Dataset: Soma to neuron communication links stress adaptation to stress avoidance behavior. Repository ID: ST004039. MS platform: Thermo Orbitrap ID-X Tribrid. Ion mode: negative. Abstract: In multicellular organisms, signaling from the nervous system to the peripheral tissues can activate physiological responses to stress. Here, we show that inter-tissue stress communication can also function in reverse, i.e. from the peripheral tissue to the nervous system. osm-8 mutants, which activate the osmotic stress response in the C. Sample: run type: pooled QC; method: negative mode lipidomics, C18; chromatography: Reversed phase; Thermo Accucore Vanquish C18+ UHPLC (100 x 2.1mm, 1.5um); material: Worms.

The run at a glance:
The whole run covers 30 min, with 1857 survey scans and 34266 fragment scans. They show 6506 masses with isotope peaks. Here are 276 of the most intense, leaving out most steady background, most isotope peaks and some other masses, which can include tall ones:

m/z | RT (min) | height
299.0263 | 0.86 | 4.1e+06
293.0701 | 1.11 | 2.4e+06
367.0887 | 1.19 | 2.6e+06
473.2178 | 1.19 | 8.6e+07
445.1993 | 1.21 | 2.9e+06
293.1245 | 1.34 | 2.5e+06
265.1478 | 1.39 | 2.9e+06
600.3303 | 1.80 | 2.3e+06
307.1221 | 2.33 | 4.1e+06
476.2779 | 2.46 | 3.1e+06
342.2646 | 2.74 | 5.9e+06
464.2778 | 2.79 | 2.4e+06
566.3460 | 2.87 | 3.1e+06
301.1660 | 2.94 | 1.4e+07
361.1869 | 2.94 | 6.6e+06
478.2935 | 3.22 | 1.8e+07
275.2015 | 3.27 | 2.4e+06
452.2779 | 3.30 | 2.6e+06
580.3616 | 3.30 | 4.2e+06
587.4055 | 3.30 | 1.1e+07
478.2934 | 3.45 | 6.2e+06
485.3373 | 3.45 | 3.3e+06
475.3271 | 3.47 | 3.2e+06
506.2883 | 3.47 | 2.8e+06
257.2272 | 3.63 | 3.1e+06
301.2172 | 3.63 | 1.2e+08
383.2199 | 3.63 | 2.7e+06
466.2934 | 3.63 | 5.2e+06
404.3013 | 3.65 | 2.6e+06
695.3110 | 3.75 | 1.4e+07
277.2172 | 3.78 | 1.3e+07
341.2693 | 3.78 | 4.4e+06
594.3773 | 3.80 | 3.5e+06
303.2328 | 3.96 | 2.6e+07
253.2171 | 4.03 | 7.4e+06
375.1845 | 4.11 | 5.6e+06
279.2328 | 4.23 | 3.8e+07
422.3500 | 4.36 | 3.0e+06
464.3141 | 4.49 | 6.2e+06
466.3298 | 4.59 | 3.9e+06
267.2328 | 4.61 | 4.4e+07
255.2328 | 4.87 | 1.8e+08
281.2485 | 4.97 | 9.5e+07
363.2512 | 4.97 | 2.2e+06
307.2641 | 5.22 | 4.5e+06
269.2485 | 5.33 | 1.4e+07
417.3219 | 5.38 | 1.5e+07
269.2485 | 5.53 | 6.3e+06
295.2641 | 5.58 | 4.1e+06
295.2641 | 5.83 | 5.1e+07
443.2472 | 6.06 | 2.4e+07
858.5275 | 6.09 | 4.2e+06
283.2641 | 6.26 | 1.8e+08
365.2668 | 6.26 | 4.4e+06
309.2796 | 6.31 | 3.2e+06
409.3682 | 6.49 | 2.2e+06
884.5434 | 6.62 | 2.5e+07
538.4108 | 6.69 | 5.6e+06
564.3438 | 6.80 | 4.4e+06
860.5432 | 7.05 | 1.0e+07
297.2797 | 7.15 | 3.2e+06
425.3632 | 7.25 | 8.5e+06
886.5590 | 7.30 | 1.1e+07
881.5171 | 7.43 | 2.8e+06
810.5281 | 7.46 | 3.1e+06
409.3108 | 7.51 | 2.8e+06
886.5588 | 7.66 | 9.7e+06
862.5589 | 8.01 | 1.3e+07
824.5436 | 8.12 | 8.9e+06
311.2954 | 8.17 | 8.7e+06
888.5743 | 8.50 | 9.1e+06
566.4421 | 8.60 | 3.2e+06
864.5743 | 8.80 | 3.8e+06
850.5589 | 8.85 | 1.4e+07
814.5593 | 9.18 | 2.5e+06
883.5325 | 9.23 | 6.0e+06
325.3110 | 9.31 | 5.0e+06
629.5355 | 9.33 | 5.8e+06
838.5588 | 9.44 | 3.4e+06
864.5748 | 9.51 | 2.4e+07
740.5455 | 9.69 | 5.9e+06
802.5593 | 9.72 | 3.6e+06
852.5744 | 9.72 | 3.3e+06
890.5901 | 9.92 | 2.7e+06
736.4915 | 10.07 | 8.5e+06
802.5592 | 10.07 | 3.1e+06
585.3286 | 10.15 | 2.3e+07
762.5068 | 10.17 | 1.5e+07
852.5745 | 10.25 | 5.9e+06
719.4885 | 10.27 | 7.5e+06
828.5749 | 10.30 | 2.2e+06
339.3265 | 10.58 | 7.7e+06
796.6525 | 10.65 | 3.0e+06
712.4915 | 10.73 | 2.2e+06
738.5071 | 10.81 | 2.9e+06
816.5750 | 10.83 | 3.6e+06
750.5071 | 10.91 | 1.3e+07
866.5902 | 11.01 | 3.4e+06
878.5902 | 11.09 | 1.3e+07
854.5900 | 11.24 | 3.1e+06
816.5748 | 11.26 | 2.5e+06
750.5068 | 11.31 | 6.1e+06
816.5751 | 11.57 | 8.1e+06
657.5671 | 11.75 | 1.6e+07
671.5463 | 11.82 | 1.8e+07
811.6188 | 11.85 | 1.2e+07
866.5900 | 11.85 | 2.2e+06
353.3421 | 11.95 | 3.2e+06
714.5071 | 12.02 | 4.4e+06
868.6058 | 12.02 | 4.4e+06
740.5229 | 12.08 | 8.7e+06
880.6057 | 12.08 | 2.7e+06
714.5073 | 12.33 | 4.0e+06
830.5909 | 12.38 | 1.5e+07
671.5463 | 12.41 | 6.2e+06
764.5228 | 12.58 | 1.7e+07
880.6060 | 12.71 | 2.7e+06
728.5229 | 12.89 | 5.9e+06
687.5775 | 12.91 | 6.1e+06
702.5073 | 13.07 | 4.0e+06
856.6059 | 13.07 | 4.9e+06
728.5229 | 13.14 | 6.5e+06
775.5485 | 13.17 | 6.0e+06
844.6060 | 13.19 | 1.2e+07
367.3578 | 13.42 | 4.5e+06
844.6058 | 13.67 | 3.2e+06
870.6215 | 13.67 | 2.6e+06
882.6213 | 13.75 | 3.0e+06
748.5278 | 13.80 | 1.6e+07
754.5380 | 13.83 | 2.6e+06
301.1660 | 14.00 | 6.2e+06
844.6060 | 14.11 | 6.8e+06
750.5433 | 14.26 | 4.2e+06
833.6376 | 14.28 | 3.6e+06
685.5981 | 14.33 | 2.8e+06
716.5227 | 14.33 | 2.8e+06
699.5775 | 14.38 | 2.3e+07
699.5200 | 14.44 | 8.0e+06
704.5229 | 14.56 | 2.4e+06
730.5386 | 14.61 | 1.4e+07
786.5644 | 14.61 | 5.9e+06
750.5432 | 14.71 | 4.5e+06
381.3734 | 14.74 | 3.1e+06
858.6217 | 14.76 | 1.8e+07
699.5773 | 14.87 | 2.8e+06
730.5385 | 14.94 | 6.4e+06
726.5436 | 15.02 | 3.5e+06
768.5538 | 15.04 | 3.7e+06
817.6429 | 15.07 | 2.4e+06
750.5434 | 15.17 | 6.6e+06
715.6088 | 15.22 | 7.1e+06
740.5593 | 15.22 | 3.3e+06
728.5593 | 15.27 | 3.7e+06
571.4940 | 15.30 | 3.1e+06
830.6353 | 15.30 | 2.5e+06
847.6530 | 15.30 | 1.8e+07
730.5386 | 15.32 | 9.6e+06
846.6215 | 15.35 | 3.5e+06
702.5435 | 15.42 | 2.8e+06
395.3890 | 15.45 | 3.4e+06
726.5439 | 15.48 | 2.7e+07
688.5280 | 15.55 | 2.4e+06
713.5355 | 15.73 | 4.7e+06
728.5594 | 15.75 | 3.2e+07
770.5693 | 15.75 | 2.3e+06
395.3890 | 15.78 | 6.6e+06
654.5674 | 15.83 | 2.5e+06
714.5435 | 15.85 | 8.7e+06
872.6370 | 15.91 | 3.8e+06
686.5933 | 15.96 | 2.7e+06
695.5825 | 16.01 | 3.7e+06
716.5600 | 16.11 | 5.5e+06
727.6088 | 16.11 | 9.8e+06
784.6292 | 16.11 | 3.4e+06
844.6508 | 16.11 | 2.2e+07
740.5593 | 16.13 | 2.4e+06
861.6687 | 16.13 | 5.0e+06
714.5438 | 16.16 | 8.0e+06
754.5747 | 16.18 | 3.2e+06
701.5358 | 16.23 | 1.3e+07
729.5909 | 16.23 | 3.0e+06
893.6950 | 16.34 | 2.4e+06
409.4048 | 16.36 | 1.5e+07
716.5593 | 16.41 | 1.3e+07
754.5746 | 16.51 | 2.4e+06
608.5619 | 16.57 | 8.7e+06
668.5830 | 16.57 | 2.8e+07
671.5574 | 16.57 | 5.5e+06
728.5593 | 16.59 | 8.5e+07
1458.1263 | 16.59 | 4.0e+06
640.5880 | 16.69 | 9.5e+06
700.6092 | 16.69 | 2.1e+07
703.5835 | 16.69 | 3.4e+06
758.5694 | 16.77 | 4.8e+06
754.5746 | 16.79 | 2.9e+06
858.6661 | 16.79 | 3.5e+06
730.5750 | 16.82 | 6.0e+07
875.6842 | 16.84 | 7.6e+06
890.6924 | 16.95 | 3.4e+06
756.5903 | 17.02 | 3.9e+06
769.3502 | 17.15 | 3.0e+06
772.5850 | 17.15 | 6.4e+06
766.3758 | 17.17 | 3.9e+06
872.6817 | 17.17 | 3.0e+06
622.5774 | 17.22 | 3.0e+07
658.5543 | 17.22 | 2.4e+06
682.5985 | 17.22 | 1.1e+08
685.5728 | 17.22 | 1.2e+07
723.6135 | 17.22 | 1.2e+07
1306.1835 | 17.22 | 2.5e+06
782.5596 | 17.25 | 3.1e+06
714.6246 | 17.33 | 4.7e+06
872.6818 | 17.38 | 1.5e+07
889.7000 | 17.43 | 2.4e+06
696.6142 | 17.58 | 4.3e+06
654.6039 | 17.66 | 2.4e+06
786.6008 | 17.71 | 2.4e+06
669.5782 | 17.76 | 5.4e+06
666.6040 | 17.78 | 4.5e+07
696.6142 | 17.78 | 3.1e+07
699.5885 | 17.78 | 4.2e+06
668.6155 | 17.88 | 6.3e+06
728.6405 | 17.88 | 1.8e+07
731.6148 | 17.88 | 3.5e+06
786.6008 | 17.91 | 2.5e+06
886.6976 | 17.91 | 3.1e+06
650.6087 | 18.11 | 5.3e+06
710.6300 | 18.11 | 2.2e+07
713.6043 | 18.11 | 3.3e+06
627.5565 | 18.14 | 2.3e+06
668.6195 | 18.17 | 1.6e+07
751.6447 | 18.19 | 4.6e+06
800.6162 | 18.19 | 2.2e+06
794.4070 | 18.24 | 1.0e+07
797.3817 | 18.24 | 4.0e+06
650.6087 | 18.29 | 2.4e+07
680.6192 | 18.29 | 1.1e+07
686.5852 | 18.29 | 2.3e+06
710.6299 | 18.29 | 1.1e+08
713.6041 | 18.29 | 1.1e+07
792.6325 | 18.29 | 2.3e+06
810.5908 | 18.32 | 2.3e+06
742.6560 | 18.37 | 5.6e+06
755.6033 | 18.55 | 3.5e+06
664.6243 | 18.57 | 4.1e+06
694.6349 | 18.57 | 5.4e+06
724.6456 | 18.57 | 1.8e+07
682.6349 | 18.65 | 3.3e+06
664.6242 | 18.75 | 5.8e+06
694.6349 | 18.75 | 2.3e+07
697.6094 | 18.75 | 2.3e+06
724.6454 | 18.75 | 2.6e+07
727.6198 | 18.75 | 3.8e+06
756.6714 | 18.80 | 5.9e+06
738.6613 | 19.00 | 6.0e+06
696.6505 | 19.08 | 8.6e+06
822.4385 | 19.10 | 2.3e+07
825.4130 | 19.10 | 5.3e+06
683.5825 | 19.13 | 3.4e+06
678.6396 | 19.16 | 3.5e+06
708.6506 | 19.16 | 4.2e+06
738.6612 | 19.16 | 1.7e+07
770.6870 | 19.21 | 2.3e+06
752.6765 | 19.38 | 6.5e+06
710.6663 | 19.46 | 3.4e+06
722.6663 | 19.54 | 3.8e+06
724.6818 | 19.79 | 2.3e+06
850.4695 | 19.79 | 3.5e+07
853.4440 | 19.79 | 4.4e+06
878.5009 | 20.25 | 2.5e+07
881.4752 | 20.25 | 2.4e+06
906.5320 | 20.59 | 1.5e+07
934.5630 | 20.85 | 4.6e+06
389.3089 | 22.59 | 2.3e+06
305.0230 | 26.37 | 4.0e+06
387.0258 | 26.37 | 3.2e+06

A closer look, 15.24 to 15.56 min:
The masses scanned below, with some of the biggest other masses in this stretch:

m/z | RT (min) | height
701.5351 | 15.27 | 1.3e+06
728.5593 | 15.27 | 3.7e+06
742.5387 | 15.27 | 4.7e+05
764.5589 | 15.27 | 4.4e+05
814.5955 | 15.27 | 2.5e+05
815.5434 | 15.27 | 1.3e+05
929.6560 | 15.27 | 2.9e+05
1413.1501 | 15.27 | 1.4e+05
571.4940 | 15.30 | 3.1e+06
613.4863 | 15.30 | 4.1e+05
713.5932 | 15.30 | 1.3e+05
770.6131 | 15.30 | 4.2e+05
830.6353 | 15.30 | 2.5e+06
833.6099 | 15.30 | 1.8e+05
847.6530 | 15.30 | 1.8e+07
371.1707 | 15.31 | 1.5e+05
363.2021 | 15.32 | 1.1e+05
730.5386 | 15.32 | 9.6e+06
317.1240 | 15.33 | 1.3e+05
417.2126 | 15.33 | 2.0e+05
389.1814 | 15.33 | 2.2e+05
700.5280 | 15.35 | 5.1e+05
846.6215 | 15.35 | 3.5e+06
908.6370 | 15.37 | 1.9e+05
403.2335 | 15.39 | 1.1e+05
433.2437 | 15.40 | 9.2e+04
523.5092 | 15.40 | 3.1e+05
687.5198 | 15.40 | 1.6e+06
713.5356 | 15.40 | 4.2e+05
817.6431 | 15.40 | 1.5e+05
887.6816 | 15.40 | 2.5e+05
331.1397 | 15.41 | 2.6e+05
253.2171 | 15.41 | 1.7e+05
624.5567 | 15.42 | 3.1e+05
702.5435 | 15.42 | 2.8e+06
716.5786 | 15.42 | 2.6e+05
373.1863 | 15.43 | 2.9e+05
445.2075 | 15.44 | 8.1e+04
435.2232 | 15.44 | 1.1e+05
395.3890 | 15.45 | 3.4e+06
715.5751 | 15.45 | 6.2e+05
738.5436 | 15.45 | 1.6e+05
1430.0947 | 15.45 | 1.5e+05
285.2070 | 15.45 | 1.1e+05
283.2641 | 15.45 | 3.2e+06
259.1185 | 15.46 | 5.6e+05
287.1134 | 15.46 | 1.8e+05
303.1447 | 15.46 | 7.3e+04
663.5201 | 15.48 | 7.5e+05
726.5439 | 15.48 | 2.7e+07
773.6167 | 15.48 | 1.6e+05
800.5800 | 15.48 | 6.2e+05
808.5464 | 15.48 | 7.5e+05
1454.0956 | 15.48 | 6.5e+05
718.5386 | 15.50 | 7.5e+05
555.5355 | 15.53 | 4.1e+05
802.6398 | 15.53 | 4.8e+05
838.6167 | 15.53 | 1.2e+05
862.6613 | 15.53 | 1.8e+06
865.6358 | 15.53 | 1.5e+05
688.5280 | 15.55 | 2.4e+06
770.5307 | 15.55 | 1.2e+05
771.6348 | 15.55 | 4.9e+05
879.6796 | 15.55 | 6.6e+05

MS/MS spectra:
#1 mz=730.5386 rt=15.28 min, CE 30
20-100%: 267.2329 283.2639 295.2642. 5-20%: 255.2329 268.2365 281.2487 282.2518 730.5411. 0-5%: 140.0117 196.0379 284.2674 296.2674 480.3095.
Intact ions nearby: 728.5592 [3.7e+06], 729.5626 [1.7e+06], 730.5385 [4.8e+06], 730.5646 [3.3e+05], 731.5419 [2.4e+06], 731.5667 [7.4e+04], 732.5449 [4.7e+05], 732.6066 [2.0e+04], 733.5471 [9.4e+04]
phosphatidylethanolamine; PE 35:1; C40H78NO8P; [M-H]-.
Peaks: 730.5411 = C40H77NO8P- (precursor); 480.3095 = C23H47NO7P-; 295.2642 = C19H35O2-; 283.2639 = C18H35O2-; 281.2487 = C18H33O2-; 267.2329 = C17H31O2-; 255.2329 = C16H31O2-; 140.0117 = C2H7NO4P-

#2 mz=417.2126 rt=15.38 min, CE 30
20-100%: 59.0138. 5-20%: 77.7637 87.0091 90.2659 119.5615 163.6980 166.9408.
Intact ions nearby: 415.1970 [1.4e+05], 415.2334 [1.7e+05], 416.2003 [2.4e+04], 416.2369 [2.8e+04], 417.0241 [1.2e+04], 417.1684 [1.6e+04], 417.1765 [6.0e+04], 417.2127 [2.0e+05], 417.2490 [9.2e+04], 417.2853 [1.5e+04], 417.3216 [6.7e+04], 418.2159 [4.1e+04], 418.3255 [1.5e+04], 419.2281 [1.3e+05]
The ion is C20H33O9-. The spectrum may be mixed.
Peaks: 87.0091 = C3H3O3-; 59.0138 = C2H3O2-

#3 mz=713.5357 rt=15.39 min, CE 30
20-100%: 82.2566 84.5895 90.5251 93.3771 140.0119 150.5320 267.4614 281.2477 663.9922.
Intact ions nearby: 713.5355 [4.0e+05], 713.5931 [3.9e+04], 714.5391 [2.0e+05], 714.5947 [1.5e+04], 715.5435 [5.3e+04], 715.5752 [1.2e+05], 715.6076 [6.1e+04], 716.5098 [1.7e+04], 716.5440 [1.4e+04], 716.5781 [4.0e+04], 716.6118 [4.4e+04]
Best ion formula, uncertain: C44H73O7-. A better scan would help confirm this. Some main peaks are unassigned, so the spectrum may be mixed.

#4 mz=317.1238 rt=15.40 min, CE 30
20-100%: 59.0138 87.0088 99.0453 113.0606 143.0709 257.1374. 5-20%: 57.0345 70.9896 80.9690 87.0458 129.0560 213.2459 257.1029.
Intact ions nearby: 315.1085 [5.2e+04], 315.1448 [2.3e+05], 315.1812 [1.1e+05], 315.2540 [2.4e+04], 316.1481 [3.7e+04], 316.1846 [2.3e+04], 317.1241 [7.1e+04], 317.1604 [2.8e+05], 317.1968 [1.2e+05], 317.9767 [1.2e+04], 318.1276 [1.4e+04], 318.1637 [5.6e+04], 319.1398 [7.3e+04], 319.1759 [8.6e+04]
Best ion formula, uncertain: C14H21O8-. The spectrum may be mixed.
Peaks: 257.1029 = C12H17O6- (loss of C2H4O2); 143.0709 = C7H11O3- (loss of C7H10O5); 129.0560 = C6H9O3- (loss of C8H12O5); 113.0606 = C6H9O2-; 99.0453 = C5H7O2-; 87.0458 = C4H7O2-; 87.0088 = C3H3O3-; 59.0138 = C2H3O2-; 57.0345 = C3H5O-

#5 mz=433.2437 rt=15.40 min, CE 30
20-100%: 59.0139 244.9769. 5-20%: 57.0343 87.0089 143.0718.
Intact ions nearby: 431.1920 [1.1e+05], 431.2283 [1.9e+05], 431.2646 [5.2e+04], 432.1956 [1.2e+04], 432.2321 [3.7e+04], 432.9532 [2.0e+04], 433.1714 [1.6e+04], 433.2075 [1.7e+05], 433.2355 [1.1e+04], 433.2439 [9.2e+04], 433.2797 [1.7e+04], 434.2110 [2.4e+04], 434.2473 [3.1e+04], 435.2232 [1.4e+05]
Best ion formula, uncertain: C21H37O9-. A better scan would help confirm this. The spectrum may be mixed.
Peaks: 143.0718 = C7H11O3-; 87.0089 = C3H3O3-; 59.0139 = C2H3O2-; 57.0343 = C3H5O-

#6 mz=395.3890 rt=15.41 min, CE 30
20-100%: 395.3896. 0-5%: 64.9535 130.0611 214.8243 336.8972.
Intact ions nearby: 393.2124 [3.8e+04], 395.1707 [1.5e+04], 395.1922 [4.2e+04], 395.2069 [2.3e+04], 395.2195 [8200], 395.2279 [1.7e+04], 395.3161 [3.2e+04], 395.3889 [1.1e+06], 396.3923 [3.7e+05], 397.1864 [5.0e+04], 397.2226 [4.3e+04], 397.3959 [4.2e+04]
Best ion formula, uncertain: C26H51O2-. A better scan would help confirm this.

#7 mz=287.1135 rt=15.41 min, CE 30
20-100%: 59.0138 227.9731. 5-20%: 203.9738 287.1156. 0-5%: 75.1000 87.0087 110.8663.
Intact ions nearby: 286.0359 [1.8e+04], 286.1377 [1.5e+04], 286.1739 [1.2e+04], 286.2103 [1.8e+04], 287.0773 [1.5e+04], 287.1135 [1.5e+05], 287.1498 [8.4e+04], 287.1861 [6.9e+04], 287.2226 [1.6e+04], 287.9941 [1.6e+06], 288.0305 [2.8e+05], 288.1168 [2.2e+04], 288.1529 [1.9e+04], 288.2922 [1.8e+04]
Best ion formula, uncertain: C13H19O7-. The spectrum may be mixed.
Peaks: 287.1156 = C13H19O7- (precursor); 87.0087 = C3H3O3-; 59.0138 = C2H3O2-

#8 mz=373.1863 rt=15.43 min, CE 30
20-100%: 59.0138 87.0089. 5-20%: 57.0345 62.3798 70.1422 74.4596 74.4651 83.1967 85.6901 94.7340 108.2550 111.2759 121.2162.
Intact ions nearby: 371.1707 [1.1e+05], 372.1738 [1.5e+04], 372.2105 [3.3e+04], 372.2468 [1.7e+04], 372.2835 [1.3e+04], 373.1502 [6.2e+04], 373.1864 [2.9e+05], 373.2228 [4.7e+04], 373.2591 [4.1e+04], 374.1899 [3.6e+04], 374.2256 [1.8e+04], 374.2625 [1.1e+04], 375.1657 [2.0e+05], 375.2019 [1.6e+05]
The ion is C18H29O8-. Some main peaks are unassigned, so the spectrum may be mixed.

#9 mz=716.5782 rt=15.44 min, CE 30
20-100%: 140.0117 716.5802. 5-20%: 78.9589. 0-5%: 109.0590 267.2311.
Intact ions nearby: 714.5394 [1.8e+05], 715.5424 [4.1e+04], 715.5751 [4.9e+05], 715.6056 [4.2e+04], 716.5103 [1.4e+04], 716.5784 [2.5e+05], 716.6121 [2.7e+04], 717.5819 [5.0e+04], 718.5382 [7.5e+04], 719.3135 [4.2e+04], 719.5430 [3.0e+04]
Tentatively the lipid PE-Cer 38:1;O2 (C40H81N2O6P, [M-H]-). What was isolated is the M+1 isotope of that ion.

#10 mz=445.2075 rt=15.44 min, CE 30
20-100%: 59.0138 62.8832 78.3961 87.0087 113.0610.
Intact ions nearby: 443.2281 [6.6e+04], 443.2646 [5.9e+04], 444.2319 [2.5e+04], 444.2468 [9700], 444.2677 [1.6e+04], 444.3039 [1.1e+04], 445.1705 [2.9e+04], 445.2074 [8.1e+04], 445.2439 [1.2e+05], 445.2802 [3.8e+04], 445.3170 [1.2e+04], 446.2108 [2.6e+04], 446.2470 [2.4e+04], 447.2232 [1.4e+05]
Best ion formula, uncertain: C21H33O10-. The spectrum may be mixed.
Peaks: 113.0610 = C6H9O2-; 87.0087 = C3H3O3-; 59.0138 = C2H3O2-

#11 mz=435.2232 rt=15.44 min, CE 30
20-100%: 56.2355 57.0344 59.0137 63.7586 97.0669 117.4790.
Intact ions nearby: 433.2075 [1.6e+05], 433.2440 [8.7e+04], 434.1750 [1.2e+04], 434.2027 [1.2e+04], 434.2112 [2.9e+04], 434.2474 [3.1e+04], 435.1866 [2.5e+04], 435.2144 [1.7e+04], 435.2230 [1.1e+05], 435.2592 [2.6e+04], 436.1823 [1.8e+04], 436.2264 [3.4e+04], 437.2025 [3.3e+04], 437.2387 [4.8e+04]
The ion is C20H35O10-. A better scan would help confirm this.

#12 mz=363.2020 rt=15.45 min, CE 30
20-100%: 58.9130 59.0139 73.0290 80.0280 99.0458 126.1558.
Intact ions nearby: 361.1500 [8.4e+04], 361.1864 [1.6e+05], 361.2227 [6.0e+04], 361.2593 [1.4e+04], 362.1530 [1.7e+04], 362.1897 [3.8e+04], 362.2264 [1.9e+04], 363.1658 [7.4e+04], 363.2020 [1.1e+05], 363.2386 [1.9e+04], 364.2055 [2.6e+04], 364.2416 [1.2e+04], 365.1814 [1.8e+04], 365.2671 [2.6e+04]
The ion is C17H31O8-. A better scan would help confirm this.
Peaks: 99.0458 = C5H7O2-; 73.0290 = C3H5O2-; 59.0139 = C2H3O2-

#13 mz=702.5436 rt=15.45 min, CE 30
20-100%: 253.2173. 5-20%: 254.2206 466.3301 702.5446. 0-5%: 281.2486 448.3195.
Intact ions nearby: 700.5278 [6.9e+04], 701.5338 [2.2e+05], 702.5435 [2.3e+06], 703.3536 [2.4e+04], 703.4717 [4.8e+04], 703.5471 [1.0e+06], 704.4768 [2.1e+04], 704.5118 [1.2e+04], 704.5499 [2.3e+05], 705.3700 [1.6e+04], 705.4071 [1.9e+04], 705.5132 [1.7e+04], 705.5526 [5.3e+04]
Ion C39H77NO7P-, likely [M-H]- of C39H78NO7P; structure open. Likely class: Glycerophospholipids.
Peaks: 702.5446 = C39H77NO7P- (precursor); 466.3301 = C23H49NO6P-; 448.3195 = C23H47NO5P-; 253.2173 = C16H29O2-

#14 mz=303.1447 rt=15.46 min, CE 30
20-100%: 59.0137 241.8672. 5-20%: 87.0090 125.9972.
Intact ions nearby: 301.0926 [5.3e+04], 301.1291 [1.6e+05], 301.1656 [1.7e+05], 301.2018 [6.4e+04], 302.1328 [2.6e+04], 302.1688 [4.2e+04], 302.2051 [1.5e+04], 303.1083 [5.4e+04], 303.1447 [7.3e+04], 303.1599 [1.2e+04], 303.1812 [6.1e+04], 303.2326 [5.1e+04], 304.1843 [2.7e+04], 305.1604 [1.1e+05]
Best ion formula, uncertain: C14H23O7-. The spectrum may be mixed.
Peaks: 87.0090 = C3H3O3-; 59.0137 = C2H3O2-

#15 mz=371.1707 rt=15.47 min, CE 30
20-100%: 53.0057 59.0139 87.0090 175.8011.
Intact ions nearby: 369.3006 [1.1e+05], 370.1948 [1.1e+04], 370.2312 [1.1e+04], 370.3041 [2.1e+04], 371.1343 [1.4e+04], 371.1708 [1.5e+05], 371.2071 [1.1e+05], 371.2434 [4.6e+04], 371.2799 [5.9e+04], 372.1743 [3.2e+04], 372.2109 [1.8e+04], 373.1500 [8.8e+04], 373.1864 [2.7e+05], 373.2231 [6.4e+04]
The ion is C18H27O8-.
Peaks: 87.0090 = C3H3O3-; 59.0139 = C2H3O2-

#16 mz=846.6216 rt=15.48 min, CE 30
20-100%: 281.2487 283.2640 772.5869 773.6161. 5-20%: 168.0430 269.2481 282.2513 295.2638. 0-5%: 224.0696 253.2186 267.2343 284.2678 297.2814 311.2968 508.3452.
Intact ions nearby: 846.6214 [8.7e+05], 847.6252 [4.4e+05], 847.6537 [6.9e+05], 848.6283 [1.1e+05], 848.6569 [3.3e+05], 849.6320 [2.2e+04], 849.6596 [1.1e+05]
Level 3: PC 18:0_18:1 | C44H86NO8P | [M+CH3COO]-.
Peaks: 772.5869 = C43H83NO8P- (loss of C3H6O2); 295.2638 = C19H35O2-; 283.2640 = C18H35O2-; 281.2487 = C18H33O2-; 269.2481 = C17H33O2-; 168.0430 = C4H11NO4P-

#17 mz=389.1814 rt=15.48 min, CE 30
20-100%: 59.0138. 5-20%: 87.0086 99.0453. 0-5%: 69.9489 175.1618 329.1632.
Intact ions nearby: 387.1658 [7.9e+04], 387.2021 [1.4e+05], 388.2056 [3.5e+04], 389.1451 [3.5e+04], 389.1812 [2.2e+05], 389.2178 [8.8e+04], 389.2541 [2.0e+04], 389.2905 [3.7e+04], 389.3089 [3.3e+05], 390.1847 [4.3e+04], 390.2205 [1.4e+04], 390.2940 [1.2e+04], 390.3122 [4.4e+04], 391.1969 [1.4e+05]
The ion is C18H29O9-.
Peaks: 99.0453 = C5H7O2-; 87.0086 = C3H3O3-; 59.0138 = C2H3O2-

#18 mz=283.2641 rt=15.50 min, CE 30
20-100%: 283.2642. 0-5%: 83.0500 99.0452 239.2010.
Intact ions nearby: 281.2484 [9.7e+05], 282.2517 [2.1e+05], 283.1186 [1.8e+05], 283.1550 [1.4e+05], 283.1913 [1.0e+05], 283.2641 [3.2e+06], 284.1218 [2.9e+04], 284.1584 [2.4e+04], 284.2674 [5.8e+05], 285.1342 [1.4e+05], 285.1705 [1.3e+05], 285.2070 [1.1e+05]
The ion is C18H35O2-. Possibly formed in the source.
Peaks: 283.2642 = C18H35O2- (precursor); 239.2010 = C15H27O2- (loss of C3H8); 99.0452 = C5H7O2- (loss of C13H28); 83.0500 = C5H7O-

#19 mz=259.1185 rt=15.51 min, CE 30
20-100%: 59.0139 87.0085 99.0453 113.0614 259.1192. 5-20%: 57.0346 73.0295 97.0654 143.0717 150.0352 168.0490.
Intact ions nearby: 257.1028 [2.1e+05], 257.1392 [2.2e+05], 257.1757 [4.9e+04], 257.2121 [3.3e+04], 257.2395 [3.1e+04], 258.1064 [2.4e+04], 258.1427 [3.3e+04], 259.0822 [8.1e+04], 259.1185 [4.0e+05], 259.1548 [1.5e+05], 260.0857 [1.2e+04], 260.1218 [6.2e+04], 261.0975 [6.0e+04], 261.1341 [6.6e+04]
The ion is C12H19O6-.
Peaks: 259.1192 = C12H19O6- (precursor); 143.0717 = C7H11O3- (loss of C5H8O3); 113.0614 = C6H9O2- (loss of C6H10O4); 99.0453 = C5H7O2- (loss of C7H12O4); 97.0654 = C6H9O- (loss of C6H10O5); 87.0085 = C3H3O3- (loss of C9H16O3); 73.0295 = C3H5O2- (loss of C9H14O4); 59.0139 = C2H3O2-; 57.0346 = C3H5O-

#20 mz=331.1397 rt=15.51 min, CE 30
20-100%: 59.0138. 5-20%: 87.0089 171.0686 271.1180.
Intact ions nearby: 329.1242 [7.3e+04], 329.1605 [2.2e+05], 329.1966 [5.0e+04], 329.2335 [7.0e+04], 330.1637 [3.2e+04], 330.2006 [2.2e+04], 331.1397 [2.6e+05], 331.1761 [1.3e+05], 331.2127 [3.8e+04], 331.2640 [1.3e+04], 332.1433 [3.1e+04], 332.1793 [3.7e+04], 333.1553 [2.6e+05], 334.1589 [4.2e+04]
The ion is C15H23O8-.
Peaks: 271.1180 = C13H19O6- (loss of C2H4O2); 87.0089 = C3H3O3-; 59.0138 = C2H3O2-

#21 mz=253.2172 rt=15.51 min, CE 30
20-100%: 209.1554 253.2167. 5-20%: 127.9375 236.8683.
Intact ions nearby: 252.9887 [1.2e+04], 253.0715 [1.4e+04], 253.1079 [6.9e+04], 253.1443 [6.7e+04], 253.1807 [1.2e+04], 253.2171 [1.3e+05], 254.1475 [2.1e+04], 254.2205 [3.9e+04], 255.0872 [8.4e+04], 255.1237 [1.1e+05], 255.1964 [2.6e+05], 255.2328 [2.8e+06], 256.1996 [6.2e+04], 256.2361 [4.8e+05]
The ion is C16H29O2-. Possibly formed in the source.
Peaks: 253.2167 = C16H29O2- (precursor); 209.1554 = C13H21O2- (loss of C3H8)

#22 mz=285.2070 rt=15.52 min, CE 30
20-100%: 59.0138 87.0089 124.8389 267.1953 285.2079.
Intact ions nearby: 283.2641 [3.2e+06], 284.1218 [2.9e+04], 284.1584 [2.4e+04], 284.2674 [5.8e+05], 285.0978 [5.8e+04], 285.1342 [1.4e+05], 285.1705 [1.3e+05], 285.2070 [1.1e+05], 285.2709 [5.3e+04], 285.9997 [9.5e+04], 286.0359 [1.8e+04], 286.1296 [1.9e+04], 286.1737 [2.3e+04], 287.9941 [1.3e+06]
The ion is C16H29O4-.
Peaks: 285.2079 = C16H29O4- (precursor); 87.0089 = C3H3O3- (loss of C13H26O); 59.0138 = C2H3O2-

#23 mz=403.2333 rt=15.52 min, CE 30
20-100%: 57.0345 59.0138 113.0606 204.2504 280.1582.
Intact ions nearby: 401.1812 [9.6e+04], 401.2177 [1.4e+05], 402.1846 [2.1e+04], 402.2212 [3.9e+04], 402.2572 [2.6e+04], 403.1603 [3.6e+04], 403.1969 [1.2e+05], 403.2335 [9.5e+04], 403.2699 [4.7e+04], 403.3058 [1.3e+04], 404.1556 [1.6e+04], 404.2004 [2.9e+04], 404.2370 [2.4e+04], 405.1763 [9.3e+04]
The ion is C20H35O8-.
Peaks: 113.0606 = C6H9O2-; 59.0138 = C2H3O2-; 57.0345 = C3H5O-

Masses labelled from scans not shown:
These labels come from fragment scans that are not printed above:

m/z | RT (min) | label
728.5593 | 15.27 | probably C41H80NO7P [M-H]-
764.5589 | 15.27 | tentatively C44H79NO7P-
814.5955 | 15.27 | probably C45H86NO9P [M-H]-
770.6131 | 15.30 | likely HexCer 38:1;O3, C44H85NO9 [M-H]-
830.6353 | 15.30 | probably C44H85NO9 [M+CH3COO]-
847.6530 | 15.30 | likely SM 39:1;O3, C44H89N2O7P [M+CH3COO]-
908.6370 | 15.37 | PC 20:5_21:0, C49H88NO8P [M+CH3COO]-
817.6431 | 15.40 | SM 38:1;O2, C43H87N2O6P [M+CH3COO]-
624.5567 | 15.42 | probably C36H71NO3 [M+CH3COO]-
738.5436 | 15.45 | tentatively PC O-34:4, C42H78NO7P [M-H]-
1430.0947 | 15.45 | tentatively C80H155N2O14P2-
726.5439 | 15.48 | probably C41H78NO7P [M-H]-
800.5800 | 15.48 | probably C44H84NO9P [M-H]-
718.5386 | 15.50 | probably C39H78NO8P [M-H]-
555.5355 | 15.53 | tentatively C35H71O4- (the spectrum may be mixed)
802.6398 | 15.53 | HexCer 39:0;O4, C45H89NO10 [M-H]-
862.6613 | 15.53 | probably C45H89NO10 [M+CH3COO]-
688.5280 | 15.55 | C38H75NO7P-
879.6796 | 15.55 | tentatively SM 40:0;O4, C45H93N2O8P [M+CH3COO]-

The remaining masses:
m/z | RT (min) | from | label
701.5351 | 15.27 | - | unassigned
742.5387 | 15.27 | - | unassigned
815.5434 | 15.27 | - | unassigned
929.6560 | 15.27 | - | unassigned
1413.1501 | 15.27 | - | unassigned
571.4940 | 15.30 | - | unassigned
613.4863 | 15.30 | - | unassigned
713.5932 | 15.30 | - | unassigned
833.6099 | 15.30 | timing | probably [M+NO3]- of the molecule that gives 770.6131 (likely HexCer 38:1;O3)
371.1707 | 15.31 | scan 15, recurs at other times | C18H27O8- (perhaps background, or a peak's tail)
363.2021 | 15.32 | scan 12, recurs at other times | probably C17H31O8- (perhaps background, or a peak's tail)
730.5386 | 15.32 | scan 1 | PE 35:1, C40H78NO8P [M-H]-
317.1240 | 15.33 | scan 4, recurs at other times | tentatively C14H21O8- (the spectrum may be mixed) (perhaps background, or a peak's tail)
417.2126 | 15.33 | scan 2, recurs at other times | C20H33O9- (the spectrum may be mixed) (perhaps background, or a peak's tail)
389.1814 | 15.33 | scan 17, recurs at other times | C18H29O9- (perhaps background, or a peak's tail)
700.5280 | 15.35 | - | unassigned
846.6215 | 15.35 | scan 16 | PC 18:0_18:1, C44H86NO8P [M+CH3COO]-
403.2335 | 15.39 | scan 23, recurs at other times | C20H35O8- (perhaps background, or a peak's tail)
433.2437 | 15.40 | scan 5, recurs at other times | tentatively C21H37O9- (the spectrum may be mixed) (perhaps background, or a peak's tail)
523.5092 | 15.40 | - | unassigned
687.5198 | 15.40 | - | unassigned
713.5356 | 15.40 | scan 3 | tentatively C44H73O7- (the spectrum may be mixed)
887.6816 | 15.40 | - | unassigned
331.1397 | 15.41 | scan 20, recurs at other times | C15H23O8- (perhaps background, or a peak's tail)
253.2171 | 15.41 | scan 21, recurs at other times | C16H29O2- (perhaps background, or a peak's tail)
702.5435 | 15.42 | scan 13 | probably C39H78NO7P [M-H]-
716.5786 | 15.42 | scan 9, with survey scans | probably an isotope peak of 715.5751
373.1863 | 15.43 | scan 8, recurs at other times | probably C18H29O8- (the spectrum may be mixed) (perhaps background, or a peak's tail)
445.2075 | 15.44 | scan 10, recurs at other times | tentatively C21H33O10- (the spectrum may be mixed) (perhaps background, or a peak's tail)
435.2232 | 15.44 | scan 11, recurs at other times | probably C20H35O10- (perhaps background, or a peak's tail)
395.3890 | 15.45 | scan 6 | tentatively C26H51O2-
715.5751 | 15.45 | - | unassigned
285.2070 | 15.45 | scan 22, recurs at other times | C16H29O4- (perhaps background, or a peak's tail)
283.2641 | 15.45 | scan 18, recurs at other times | C18H35O2- (perhaps background, or a peak's tail)
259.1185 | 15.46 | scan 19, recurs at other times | C12H19O6- (perhaps background, or a peak's tail)
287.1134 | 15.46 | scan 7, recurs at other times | tentatively C13H19O7- (the spectrum may be mixed) (perhaps background, or a peak's tail)
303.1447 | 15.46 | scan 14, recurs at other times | tentatively C14H23O7- (the spectrum may be mixed) (perhaps background, or a peak's tail)
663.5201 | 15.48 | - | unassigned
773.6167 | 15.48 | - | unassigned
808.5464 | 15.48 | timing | probably [M-H+CH3COONa]- of the molecule that gives 726.5439 (C41H78NO7P)
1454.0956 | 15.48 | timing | probably [2M-H]- of the molecule that gives 726.5439 (C41H78NO7P)
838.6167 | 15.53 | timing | probably [M+Cl]- of the molecule that gives 802.6398 (HexCer 39:0;O4)
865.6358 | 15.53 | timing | probably [M+NO3]- of the molecule that gives 802.6398 (HexCer 39:0;O4)
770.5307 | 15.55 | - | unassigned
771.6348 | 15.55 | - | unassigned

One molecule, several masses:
- At 15.30 min, 2 masses probably come from one molecule, likely HexCer 38:1;O3 (C44H85NO9): 770.6131 [M-H]- and 833.6099 [M+NO3]-.
- At 15.48 min, 3 masses probably come from one molecule, C41H78NO7P: 726.5439 [M-H]-, 808.5464 [M-H+CH3COONa]- and 1454.0956 [2M-H]-.
- At 15.53 min, 3 masses probably come from one molecule, HexCer 39:0;O4 (C45H89NO10): 802.6398 [M-H]-, 838.6167 [M+Cl]- and 865.6358 [M+NO3]-.